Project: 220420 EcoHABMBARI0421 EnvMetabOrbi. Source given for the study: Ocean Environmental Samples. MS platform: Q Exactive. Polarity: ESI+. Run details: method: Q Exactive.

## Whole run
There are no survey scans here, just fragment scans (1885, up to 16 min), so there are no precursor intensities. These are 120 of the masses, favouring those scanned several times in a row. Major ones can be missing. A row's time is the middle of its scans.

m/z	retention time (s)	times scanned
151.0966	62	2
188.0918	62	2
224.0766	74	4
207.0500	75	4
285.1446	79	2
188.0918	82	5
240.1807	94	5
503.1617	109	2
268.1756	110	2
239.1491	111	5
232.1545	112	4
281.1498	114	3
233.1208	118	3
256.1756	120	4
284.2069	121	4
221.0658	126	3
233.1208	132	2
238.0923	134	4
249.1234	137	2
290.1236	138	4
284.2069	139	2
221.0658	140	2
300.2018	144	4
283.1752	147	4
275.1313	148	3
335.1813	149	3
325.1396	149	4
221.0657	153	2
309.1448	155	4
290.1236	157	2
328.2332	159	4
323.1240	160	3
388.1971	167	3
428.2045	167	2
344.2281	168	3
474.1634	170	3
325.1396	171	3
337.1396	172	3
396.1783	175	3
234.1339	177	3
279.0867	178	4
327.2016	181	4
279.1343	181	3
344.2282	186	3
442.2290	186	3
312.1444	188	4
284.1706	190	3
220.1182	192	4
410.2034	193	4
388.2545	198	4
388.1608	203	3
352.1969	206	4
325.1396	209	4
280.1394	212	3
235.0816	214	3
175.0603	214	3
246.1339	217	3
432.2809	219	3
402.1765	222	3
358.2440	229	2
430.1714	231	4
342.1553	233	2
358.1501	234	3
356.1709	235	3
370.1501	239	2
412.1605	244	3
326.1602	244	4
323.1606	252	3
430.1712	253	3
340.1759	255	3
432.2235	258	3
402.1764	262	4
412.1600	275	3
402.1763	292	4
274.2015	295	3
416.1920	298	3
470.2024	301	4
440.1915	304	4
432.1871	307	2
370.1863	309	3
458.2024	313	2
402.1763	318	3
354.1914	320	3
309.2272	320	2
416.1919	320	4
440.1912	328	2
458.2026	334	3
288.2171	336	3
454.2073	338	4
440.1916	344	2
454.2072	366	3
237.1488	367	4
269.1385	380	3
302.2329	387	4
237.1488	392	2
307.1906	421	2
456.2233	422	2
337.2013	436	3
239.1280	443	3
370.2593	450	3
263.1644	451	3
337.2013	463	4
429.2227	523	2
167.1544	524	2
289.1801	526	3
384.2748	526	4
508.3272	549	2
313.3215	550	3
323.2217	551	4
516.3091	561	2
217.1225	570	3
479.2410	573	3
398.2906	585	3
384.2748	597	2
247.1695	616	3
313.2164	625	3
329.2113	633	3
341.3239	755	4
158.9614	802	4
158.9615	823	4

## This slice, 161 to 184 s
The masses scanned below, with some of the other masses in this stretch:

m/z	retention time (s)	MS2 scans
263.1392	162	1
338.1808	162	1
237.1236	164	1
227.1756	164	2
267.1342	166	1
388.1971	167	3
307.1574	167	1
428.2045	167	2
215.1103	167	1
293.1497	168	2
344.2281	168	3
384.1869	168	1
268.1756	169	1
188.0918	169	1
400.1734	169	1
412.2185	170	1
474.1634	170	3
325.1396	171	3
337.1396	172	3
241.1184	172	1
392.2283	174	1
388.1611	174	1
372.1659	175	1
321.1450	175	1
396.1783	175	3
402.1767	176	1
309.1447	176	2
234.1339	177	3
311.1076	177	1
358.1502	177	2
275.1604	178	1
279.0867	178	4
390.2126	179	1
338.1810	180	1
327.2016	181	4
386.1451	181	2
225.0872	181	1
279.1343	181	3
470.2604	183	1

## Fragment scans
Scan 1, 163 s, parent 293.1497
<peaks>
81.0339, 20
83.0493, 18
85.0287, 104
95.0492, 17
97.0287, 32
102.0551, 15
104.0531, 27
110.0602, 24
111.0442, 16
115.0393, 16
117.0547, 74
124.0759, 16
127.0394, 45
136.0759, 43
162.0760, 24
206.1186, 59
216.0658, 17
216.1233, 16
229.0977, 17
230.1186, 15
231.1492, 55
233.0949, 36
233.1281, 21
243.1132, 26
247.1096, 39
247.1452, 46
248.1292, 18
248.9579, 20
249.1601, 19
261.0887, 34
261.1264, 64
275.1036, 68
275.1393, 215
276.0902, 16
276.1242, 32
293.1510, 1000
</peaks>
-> The ion is C15H21N2O4+. Possibly formed in the source. Estimated probability 0.93.
Peaks: 81.0339 = C5H5O+ | 83.0493 = C5H7O+ | 85.0287 = C4H5O2+ | 95.0492 = C6H7O+ | 97.0287 = C5H5O2+ | 102.0551 = C4H8NO2+ | 110.0602 = C6H8NO+ | 111.0442 = C6H7O2+ | 115.0393 = C5H7O3+ | 117.0547 = C5H9O3+ | 124.0759 = C7H10NO+ | 127.0394 = C6H7O3+ | 136.0759 = C8H10NO+ | 162.0760 = C6H12NO4+ | 206.1186 = C12H16NO2+ | 216.0658 = C12H10NO3+ | 216.1233 = C10H18NO4+ | 229.0977 = C13H13N2O2+ | 230.1186 = C14H16NO2+ | 231.1492 = C14H19N2O+ | 233.1281 = C13H17N2O2+ | 243.1132 = C14H15N2O2+ | 247.1452 = C14H19N2O2+ | 248.1292 = C14H18NO3+ | 249.1601 = C14H21N2O2+ | 275.1393 = C15H19N2O3+ | 276.1242 = C15H18NO4+ | 293.1510 = C15H21N2O4+ precursor

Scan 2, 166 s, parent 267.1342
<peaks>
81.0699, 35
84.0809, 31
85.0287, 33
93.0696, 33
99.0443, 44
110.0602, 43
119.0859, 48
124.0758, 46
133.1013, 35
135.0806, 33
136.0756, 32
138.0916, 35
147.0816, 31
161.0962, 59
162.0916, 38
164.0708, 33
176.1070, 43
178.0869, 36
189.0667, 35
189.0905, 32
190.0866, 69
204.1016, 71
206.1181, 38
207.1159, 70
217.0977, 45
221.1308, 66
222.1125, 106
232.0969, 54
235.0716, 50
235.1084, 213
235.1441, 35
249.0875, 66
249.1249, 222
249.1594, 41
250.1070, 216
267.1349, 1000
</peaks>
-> The ion is C13H19N2O4+. Estimated probability 0.92.
Peaks: 81.0699 = C6H9+ | 84.0809 = C5H10N+ | 85.0287 = C4H5O2+ | 93.0696 = C7H9+ | 99.0443 = C5H7O2+ | 110.0602 = C6H8NO+ | 119.0859 = C9H11+ | 124.0758 = C7H10NO+ | 133.1013 = C10H13+ | 135.0806 = C9H11O+ | 136.0756 = C8H10NO+ | 138.0916 = C8H12NO+ | 147.0816 = C10H11O+ | 161.0962 = C11H13O+ | 162.0916 = C10H12NO+ | 164.0708 = C9H10NO2+ | 176.1070 = C11H14NO+ | 178.0869 = C10H12NO2+ | 189.0667 = C10H9N2O2+ | 189.0905 = C12H13O2+ | 190.0866 = C11H12NO2+ | 204.1016 = C12H14NO2+ | 206.1181 = C12H16NO2+ | 217.0977 = C12H13N2O2+ | 222.1125 = C12H16NO3+ | 232.0969 = C13H14NO3+ | 235.1084 = C12H15N2O3+ | 250.1070 = C13H16NO4+ | 267.1349 = C13H19N2O4+ precursor

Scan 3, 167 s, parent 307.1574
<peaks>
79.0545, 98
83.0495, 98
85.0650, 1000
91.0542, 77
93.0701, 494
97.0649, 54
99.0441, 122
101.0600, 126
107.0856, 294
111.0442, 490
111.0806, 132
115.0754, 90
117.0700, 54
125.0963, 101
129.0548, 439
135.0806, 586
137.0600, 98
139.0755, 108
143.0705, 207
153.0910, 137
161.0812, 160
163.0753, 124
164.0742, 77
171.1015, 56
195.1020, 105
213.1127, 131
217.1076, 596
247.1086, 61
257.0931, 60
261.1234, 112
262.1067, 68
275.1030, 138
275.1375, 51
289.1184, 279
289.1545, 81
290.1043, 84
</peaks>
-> Candidate ion formulas, none certain: C14H27O5S+, score 0.68. If right, neutral C14H26O5S, [M+H]+. If C14H27O5S+: assigned product ions: 217.1076 C10H17O5+, 213.1127 C11H17O4+, 195.1020 C11H15O3+, 171.1015 C9H15O3+, 163.0753 C10H11O2+, 161.0812 C7H13O4+, 153.0910 C9H13O2+, 143.0705 C7H11O3+, 139.0755 C8H11O2+, 137.0600 C8H9O2+, 135.0806 C9H11O+, 129.0548 C6H9O3+, 125.0963 C8H13O+, 117.0700 C9H9+, 115.0754 C6H11O2+, 111.0806 C7H11O+, 111.0442 C6H7O2+, 107.0856 C8H11+, 101.0600 C5H9O2+, 99.0441 C5H7O2+, 97.0649 C6H9O+, 93.0701 C7H9+, 91.0542 C7H7+, 85.0650 C5H9O+, 83.0495 C5H7O+, 79.0545 C6H7+. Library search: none.

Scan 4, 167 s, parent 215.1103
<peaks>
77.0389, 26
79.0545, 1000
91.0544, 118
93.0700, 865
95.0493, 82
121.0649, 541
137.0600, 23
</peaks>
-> Tentative composition C11H19O2S+. Estimated probability 0.71.
Peaks: 79.0545 = C6H7+ | 91.0544 = C7H7+ | 93.0700 = C7H9+ | 95.0493 = C6H7O+ | 121.0649 = C8H9O+

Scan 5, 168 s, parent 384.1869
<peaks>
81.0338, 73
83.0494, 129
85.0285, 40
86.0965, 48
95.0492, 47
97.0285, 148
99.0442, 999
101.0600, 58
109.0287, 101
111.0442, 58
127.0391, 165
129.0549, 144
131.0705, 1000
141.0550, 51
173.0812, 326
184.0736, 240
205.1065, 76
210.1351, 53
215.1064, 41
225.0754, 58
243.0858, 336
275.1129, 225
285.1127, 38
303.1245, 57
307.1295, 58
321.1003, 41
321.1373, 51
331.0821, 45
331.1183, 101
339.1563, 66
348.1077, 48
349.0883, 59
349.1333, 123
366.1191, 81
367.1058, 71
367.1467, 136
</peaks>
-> Tentative composition C15H30NO10+. Estimated probability 0.59.
Peaks: 81.0338 = C5H5O+ | 83.0494 = C5H7O+ | 95.0492 = C6H7O+ | 97.0285 = C5H5O2+ | 99.0442 = C5H7O2+ | 101.0600 = C5H9O2+ | 109.0287 = C6H5O2+ | 111.0442 = C6H7O2+ | 127.0391 = C6H7O3+ | 129.0549 = C6H9O3+ | 131.0705 = C6H11O3+ | 141.0550 = C7H9O3+ | 173.0812 = C8H13O4+ | 205.1065 = C9H17O5+ | 275.1129 = C12H19O7+

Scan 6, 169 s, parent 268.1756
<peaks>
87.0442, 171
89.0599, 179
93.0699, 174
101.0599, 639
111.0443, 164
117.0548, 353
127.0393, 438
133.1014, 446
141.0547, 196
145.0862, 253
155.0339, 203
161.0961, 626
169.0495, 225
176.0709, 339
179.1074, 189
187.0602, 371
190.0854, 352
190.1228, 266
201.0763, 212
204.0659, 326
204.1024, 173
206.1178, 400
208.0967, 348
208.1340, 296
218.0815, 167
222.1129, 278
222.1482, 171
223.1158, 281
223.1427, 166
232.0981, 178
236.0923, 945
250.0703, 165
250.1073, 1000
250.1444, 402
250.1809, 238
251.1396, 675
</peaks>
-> C11H26NO6+; most likely C11H22O6 as [M+NH4]+. No structure assigned.

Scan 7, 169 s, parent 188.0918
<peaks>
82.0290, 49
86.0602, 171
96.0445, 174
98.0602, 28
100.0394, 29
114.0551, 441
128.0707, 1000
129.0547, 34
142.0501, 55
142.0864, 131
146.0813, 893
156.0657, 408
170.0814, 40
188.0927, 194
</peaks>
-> C8H14NO4+; most likely C8H13NO4 as [M+H]+. No structure assigned. Estimated probability 0.89.
Peaks: 82.0290 = C4H4NO+ | 86.0602 = C4H8NO+ | 96.0445 = C5H6NO+ | 114.0551 = C5H8NO2+ | 128.0707 = C6H10NO2+ | 142.0501 = C6H8NO3+ | 142.0864 = C7H12NO2+ | 146.0813 = C6H12NO3+ | 156.0657 = C7H10NO3+ | 170.0814 = C8H12NO3+ | 188.0927 = C8H14NO4+ precursor
Ranked candidates for C8H13NO4 [M+H]+: methyl (2S,4R)-1-acetyl-4-hydroxypyrrolidine-2-carboxylate, COC(=O)C1CC(O)CN1C(C)=O 0.09 | methyl (Z)-2-acetamido-4-methoxybut-2-enoate, COCC=C(NC(C)=O)C(=O)OC 0.06 | other 0.85

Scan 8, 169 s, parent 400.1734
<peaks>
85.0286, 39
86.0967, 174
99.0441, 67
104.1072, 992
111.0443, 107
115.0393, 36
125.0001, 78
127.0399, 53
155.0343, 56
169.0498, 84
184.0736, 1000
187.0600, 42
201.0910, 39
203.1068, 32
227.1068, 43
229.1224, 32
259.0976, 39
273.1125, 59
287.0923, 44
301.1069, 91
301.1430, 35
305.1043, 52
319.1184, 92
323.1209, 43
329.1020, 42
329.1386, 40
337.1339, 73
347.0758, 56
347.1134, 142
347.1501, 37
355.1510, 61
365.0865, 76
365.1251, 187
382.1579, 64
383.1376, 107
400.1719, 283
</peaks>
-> A weak lead: LPC 7:1;O2, C15H30NO9P, [M+H]+. Estimated probability 0.74.
Peaks: 86.0967 = C5H12N+ | 99.0441 = C5H7O2+ | 104.1072 = C5H14NO+ | 111.0443 = C6H7O2+ | 125.0001 = C2H6O4P+ | 127.0399 = C6H7O3+ | 155.0343 = C7H7O4+ | 169.0498 = C8H9O4+ | 184.0736 = C5H15NO4P+ | 187.0600 = C8H11O5+ | 355.1510 = C14H28O8P+ | 400.1719 = C15H31NO9P+ precursor

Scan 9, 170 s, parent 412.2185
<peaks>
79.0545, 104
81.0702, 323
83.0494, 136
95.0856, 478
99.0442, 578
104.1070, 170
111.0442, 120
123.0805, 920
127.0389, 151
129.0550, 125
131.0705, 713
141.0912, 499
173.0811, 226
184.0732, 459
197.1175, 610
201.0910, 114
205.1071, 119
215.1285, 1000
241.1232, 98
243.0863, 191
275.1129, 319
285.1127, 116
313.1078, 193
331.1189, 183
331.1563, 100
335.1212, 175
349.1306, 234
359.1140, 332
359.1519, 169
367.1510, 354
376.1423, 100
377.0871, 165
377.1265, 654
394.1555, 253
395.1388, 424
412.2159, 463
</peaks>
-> Low-mass fragments fit 173.0811 C8H13O4+, 141.0912 C8H13O2+, 131.0705 C6H11O3+, 129.0550 C6H9O3+, 127.0389 C6H7O3+, 123.0805 C8H11O+, 111.0442 C6H7O2+, 104.1070 C5H14NO+, 99.0442 C5H7O2+, 95.0856 C7H11+, 83.0494 C5H7O+, 81.0702 C6H9+, 79.0545 C6H7+. Commonly read as 104.1070 (choline), though other structures fit. Candidate ion formulas, none certain: C17H34NO10+, score 0.17. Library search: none.

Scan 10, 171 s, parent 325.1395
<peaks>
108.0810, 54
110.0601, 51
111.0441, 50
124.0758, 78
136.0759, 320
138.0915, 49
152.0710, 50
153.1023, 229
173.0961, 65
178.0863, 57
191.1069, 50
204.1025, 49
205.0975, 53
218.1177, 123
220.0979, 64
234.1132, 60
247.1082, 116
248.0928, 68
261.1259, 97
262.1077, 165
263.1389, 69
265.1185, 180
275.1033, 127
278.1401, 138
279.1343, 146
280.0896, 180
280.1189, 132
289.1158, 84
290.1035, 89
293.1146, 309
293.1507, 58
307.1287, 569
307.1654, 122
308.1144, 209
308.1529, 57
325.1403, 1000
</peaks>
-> The ion is C15H21N2O6+. Estimated probability 0.99.
Peaks: 108.0810 = C7H10N+ | 110.0601 = C6H8NO+ | 111.0441 = C6H7O2+ | 124.0758 = C7H10NO+ | 136.0759 = C8H10NO+ | 138.0915 = C8H12NO+ | 152.0710 = C8H10NO2+ | 153.1023 = C8H13N2O+ | 173.0961 = C12H13O+ | 178.0863 = C10H12NO2+ | 191.1069 = C12H15O2+ | 204.1025 = C12H14NO2+ | 205.0975 = C11H13N2O2+ | 218.1177 = C13H16NO2+ | 220.0979 = C12H14NO3+ | 234.1132 = C13H16NO3+ | 247.1082 = C13H15N2O3+ | 248.0928 = C13H14NO4+ | 262.1077 = C14H16NO4+ | 263.1389 = C14H19N2O3+ | 265.1185 = C13H17N2O4+ | 275.1033 = C14H15N2O4+ | 279.1343 = C14H19N2O4+ | 280.1189 = C14H18NO5+ | 290.1035 = C15H16NO5+ | 307.1287 = C15H19N2O5+ | 325.1403 = C15H21N2O6+ precursor

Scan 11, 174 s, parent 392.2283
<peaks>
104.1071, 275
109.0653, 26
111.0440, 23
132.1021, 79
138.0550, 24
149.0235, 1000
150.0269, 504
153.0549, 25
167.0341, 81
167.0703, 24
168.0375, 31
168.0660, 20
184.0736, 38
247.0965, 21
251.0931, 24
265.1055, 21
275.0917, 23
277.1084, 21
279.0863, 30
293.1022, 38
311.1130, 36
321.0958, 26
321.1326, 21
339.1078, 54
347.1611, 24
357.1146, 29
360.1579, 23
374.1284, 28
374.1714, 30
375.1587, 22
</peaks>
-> Low-mass fragments fit 132.1021 C6H14NO2+, 104.1071 C5H14NO+. Commonly read as 104.1071 (choline), though other structures fit. No confident formula. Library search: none.

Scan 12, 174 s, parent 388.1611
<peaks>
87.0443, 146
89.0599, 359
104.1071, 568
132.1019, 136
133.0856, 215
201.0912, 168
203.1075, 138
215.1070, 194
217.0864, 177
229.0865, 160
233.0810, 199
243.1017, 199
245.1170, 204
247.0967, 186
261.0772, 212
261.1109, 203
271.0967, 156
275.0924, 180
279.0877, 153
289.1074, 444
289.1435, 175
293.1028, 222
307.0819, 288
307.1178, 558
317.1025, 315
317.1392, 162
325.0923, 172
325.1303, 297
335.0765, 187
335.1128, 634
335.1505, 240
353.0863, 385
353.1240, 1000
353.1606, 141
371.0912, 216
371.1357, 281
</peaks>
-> The ion is C17H26NO9+. Estimated probability 0.99.
Peaks: 87.0443 = C4H7O2+ | 89.0599 = C4H9O2+ | 133.0856 = C6H13O3+ | 201.0912 = C13H13O2+ | 203.1075 = C13H15O2+ | 215.1070 = C14H15O2+ | 229.0865 = C14H13O3+ | 243.1017 = C15H15O3+ | 245.1170 = C15H17O3+ | 247.0967 = C14H15O4+ | 271.0967 = C16H15O4+ | 275.0924 = C15H15O5+ | 289.1074 = C16H17O5+ | 293.1028 = C15H17O6+ | 307.0819 = C15H15O7+ | 307.1178 = C16H19O6+ | 317.1025 = C17H17O6+ | 325.0923 = C15H17O8+ | 335.1128 = C17H19O7+ | 353.1240 = C17H21O8+

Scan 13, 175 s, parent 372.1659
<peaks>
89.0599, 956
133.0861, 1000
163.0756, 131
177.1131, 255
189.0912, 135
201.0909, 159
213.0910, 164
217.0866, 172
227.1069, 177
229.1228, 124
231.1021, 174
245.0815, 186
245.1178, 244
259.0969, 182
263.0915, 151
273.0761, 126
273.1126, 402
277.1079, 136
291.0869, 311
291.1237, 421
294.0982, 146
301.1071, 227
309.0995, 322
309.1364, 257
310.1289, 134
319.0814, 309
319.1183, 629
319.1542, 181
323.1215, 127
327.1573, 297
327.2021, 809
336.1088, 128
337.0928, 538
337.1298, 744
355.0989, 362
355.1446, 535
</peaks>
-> C17H26NO8+; most likely C17H22O8 as [M+NH4]+. No structure assigned. Estimated probability 0.99.
Peaks: 89.0599 = C4H9O2+ | 133.0861 = C6H13O3+ | 163.0756 = C10H11O2+ | 177.1131 = C8H17O4+ | 189.0912 = C12H13O2+ | 201.0909 = C13H13O2+ | 213.0910 = C14H13O2+ | 227.1069 = C15H15O2+ | 229.1228 = C15H17O2+ | 231.1021 = C14H15O3+ | 245.0815 = C14H13O4+ | 245.1178 = C15H17O3+ | 259.0969 = C15H15O4+ | 263.0915 = C14H15O5+ | 273.0761 = C15H13O5+ | 273.1126 = C16H17O4+ | 277.1079 = C15H17O5+ | 291.0869 = C15H15O6+ | 291.1237 = C16H19O5+ | 294.0982 = C14H16NO6+ | 301.1071 = C17H17O5+ | 310.1289 = C15H20NO6+ | 319.1183 = C17H19O6+

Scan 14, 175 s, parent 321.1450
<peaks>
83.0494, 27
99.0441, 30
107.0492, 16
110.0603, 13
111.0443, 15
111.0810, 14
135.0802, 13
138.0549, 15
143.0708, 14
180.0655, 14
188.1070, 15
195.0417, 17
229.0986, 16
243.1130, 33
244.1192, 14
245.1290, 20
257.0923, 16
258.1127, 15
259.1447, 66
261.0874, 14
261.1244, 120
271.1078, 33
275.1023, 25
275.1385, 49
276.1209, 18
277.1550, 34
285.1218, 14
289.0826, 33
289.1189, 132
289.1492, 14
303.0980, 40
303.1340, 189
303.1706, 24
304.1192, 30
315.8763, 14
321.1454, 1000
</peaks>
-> The ion is C16H21N2O5+. Estimated probability 1.00.
Peaks: 83.0494 = C5H7O+ | 99.0441 = C5H7O2+ | 107.0492 = C7H7O+ | 110.0603 = C6H8NO+ | 111.0443 = C6H7O2+ | 111.0810 = C7H11O+ | 135.0802 = C9H11O+ | 138.0549 = C7H8NO2+ | 143.0708 = C7H11O3+ | 180.0655 = C9H10NO3+ | 188.1070 = C12H14NO+ | 243.1130 = C14H15N2O2+ | 245.1290 = C14H17N2O2+ | 257.0923 = C14H13N2O3+ | 258.1127 = C15H16NO3+ | 259.1447 = C15H19N2O2+ | 261.0874 = C13H13N2O4+ | 261.1244 = C14H17N2O3+ | 271.1078 = C15H15N2O3+ | 275.1023 = C14H15N2O4+ | 275.1385 = C15H19N2O3+ | 277.1550 = C15H21N2O3+ | 289.1189 = C15H17N2O4+ | 303.1340 = C16H19N2O4+ | 304.1192 = C16H18NO5+ | 321.1454 = C16H21N2O5+ precursor

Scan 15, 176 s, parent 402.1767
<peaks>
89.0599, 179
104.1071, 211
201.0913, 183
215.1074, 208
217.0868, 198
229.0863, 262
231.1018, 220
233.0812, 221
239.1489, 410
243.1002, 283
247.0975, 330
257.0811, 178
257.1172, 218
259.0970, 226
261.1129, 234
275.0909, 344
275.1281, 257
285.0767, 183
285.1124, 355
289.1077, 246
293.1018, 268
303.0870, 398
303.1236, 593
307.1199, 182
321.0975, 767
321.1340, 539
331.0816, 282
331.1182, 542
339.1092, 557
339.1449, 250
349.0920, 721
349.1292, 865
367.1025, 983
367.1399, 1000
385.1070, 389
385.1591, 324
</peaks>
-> The ion is C18H28NO9+. Estimated probability 0.99.
Peaks: 89.0599 = C4H9O2+ | 201.0913 = C13H13O2+ | 215.1074 = C14H15O2+ | 217.0868 = C13H13O3+ | 239.1489 = C10H23O6+ | 257.0811 = C15H13O4+ | 257.1172 = C16H17O3+ | 259.0970 = C15H15O4+ | 261.1129 = C15H17O4+ | 275.0909 = C15H15O5+ | 275.1281 = C16H19O4+ | 285.0767 = C16H13O5+ | 285.1124 = C17H17O4+ | 289.1077 = C16H17O5+ | 293.1018 = C15H17O6+ | 303.0870 = C16H15O6+ | 303.1236 = C17H19O5+ | 321.0975 = C16H17O7+ | 321.1340 = C17H21O6+ | 331.1182 = C18H19O6+ | 339.1449 = C17H23O7+ | 349.1292 = C18H21O7+ | 367.1399 = C18H23O8+

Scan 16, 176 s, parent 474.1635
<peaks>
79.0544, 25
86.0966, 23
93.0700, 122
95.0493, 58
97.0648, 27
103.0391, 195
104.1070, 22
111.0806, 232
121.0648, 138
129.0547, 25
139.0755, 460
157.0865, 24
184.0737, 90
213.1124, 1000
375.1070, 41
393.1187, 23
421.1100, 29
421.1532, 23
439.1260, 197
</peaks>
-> Mass differences fit H2O + NH3 to 439.1260. Low-mass fragments fit 139.0755 C8H11O2+, 121.0648 C8H9O+, 111.0806 C7H11O+, 103.0391 C4H7O3+, 95.0493 C6H7O+, 93.0700 C7H9+. Candidate ion formulas, none certain: C24H25N3NaO6+, score 0.08. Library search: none.

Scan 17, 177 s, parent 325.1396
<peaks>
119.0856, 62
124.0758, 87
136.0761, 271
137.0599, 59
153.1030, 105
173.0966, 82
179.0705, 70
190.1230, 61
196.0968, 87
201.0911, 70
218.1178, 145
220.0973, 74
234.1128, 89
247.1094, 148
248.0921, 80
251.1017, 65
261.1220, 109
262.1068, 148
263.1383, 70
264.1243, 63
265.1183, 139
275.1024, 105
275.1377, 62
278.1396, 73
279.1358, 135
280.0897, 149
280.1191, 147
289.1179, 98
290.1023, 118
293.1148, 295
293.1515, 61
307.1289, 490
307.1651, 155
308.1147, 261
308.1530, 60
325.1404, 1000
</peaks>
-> The ion is C15H21N2O6+. Estimated probability 0.99.
Peaks: 119.0856 = C9H11+ | 124.0758 = C7H10NO+ | 136.0761 = C8H10NO+ | 137.0599 = C8H9O2+ | 153.1030 = C8H13N2O+ | 173.0966 = C12H13O+ | 179.0705 = C10H11O3+ | 190.1230 = C12H16NO+ | 196.0968 = C10H14NO3+ | 201.0911 = C13H13O2+ | 218.1178 = C13H16NO2+ | 220.0973 = C12H14NO3+ | 234.1128 = C13H16NO3+ | 248.0921 = C13H14NO4+ | 262.1068 = C14H16NO4+ | 263.1383 = C14H19N2O3+ | 264.1243 = C14H18NO4+ | 265.1183 = C13H17N2O4+ | 275.1024 = C14H15N2O4+ | 280.1191 = C14H18NO5+ | 289.1179 = C15H17N2O4+ | 290.1023 = C15H16NO5+ | 307.1289 = C15H19N2O5+ | 325.1404 = C15H21N2O6+ precursor

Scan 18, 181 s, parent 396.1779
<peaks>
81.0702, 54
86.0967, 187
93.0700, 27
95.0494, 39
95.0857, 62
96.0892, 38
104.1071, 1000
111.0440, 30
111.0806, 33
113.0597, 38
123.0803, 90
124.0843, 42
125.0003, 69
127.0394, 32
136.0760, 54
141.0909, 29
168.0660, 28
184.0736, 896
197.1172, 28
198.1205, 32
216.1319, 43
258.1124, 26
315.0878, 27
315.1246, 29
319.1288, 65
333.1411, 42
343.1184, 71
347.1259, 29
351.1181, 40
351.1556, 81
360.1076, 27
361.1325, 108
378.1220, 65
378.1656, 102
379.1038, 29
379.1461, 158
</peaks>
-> A weak lead: LPC 8:2;O, C16H30NO8P, [M+H]+. Estimated probability 0.73.
Peaks: 81.0702 = C6H9+ | 86.0967 = C5H12N+ | 95.0857 = C7H11+ | 104.1071 = C5H14NO+ | 123.0803 = C8H11O+ | 125.0003 = C2H6O4P+ | 136.0760 = C8H10NO+ | 184.0736 = C5H15NO4P+

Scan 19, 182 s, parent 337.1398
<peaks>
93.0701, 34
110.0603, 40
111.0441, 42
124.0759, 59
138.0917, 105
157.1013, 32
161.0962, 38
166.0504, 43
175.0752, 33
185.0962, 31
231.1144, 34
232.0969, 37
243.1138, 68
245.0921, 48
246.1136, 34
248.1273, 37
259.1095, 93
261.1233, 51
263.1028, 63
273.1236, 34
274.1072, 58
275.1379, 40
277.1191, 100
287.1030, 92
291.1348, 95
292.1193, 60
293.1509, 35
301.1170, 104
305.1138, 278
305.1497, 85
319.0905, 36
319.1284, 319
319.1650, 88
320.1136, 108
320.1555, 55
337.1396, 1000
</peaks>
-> The ion is C16H21N2O6+. Estimated probability 0.99.
Peaks: 93.0701 = C7H9+ | 110.0603 = C6H8NO+ | 111.0441 = C6H7O2+ | 124.0759 = C7H10NO+ | 138.0917 = C8H12NO+ | 157.1013 = C12H13+ | 161.0962 = C11H13O+ | 166.0504 = C8H8NO3+ | 175.0752 = C11H11O2+ | 185.0962 = C13H13O+ | 232.0969 = C13H14NO3+ | 243.1138 = C14H15N2O2+ | 245.0921 = C13H13N2O3+ | 246.1136 = C14H16NO3+ | 261.1233 = C14H17N2O3+ | 263.1028 = C13H15N2O4+ | 273.1236 = C15H17N2O3+ | 274.1072 = C15H16NO4+ | 277.1191 = C14H17N2O4+ | 287.1030 = C15H15N2O4+ | 291.1348 = C15H19N2O4+ | 292.1193 = C15H18NO5+ | 293.1509 = C15H21N2O4+ | 305.1138 = C15H17N2O5+ | 319.1284 = C16H19N2O5+ | 320.1136 = C16H18NO6+ | 337.1396 = C16H21N2O6+ precursor

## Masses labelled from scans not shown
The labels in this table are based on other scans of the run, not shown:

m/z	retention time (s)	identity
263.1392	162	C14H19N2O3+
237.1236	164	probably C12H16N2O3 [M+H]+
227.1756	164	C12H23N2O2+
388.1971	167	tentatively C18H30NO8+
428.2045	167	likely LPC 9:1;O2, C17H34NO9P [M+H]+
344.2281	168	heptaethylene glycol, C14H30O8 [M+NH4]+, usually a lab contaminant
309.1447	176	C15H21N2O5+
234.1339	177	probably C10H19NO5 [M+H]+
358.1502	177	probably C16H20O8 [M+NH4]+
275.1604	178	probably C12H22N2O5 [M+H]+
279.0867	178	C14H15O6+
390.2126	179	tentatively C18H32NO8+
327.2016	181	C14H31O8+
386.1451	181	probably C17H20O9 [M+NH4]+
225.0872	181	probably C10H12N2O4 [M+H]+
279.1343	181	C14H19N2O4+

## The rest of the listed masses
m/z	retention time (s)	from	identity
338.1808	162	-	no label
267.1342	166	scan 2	C13H19N2O4+
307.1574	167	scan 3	no label
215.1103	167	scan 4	tentatively C11H19O2S+
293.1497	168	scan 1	C15H21N2O4+
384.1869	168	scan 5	tentatively C15H30NO10+
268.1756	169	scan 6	probably C11H22O6 [M+NH4]+
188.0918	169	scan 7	probably C8H13NO4 [M+H]+
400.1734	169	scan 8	tentatively LPC 7:1;O2, C15H30NO9P [M+H]+
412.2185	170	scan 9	no label
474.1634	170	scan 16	no label
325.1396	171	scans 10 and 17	C15H21N2O6+
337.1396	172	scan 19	C16H21N2O6+
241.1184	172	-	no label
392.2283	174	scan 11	no label
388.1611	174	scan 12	C17H26NO9+
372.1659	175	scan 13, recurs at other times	probably C17H22O8 [M+NH4]+ (perhaps background, or a peak's tail)
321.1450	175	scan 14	C16H21N2O5+
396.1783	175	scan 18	tentatively LPC 8:2;O, C16H30NO8P [M+H]+
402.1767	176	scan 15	C18H28NO9+
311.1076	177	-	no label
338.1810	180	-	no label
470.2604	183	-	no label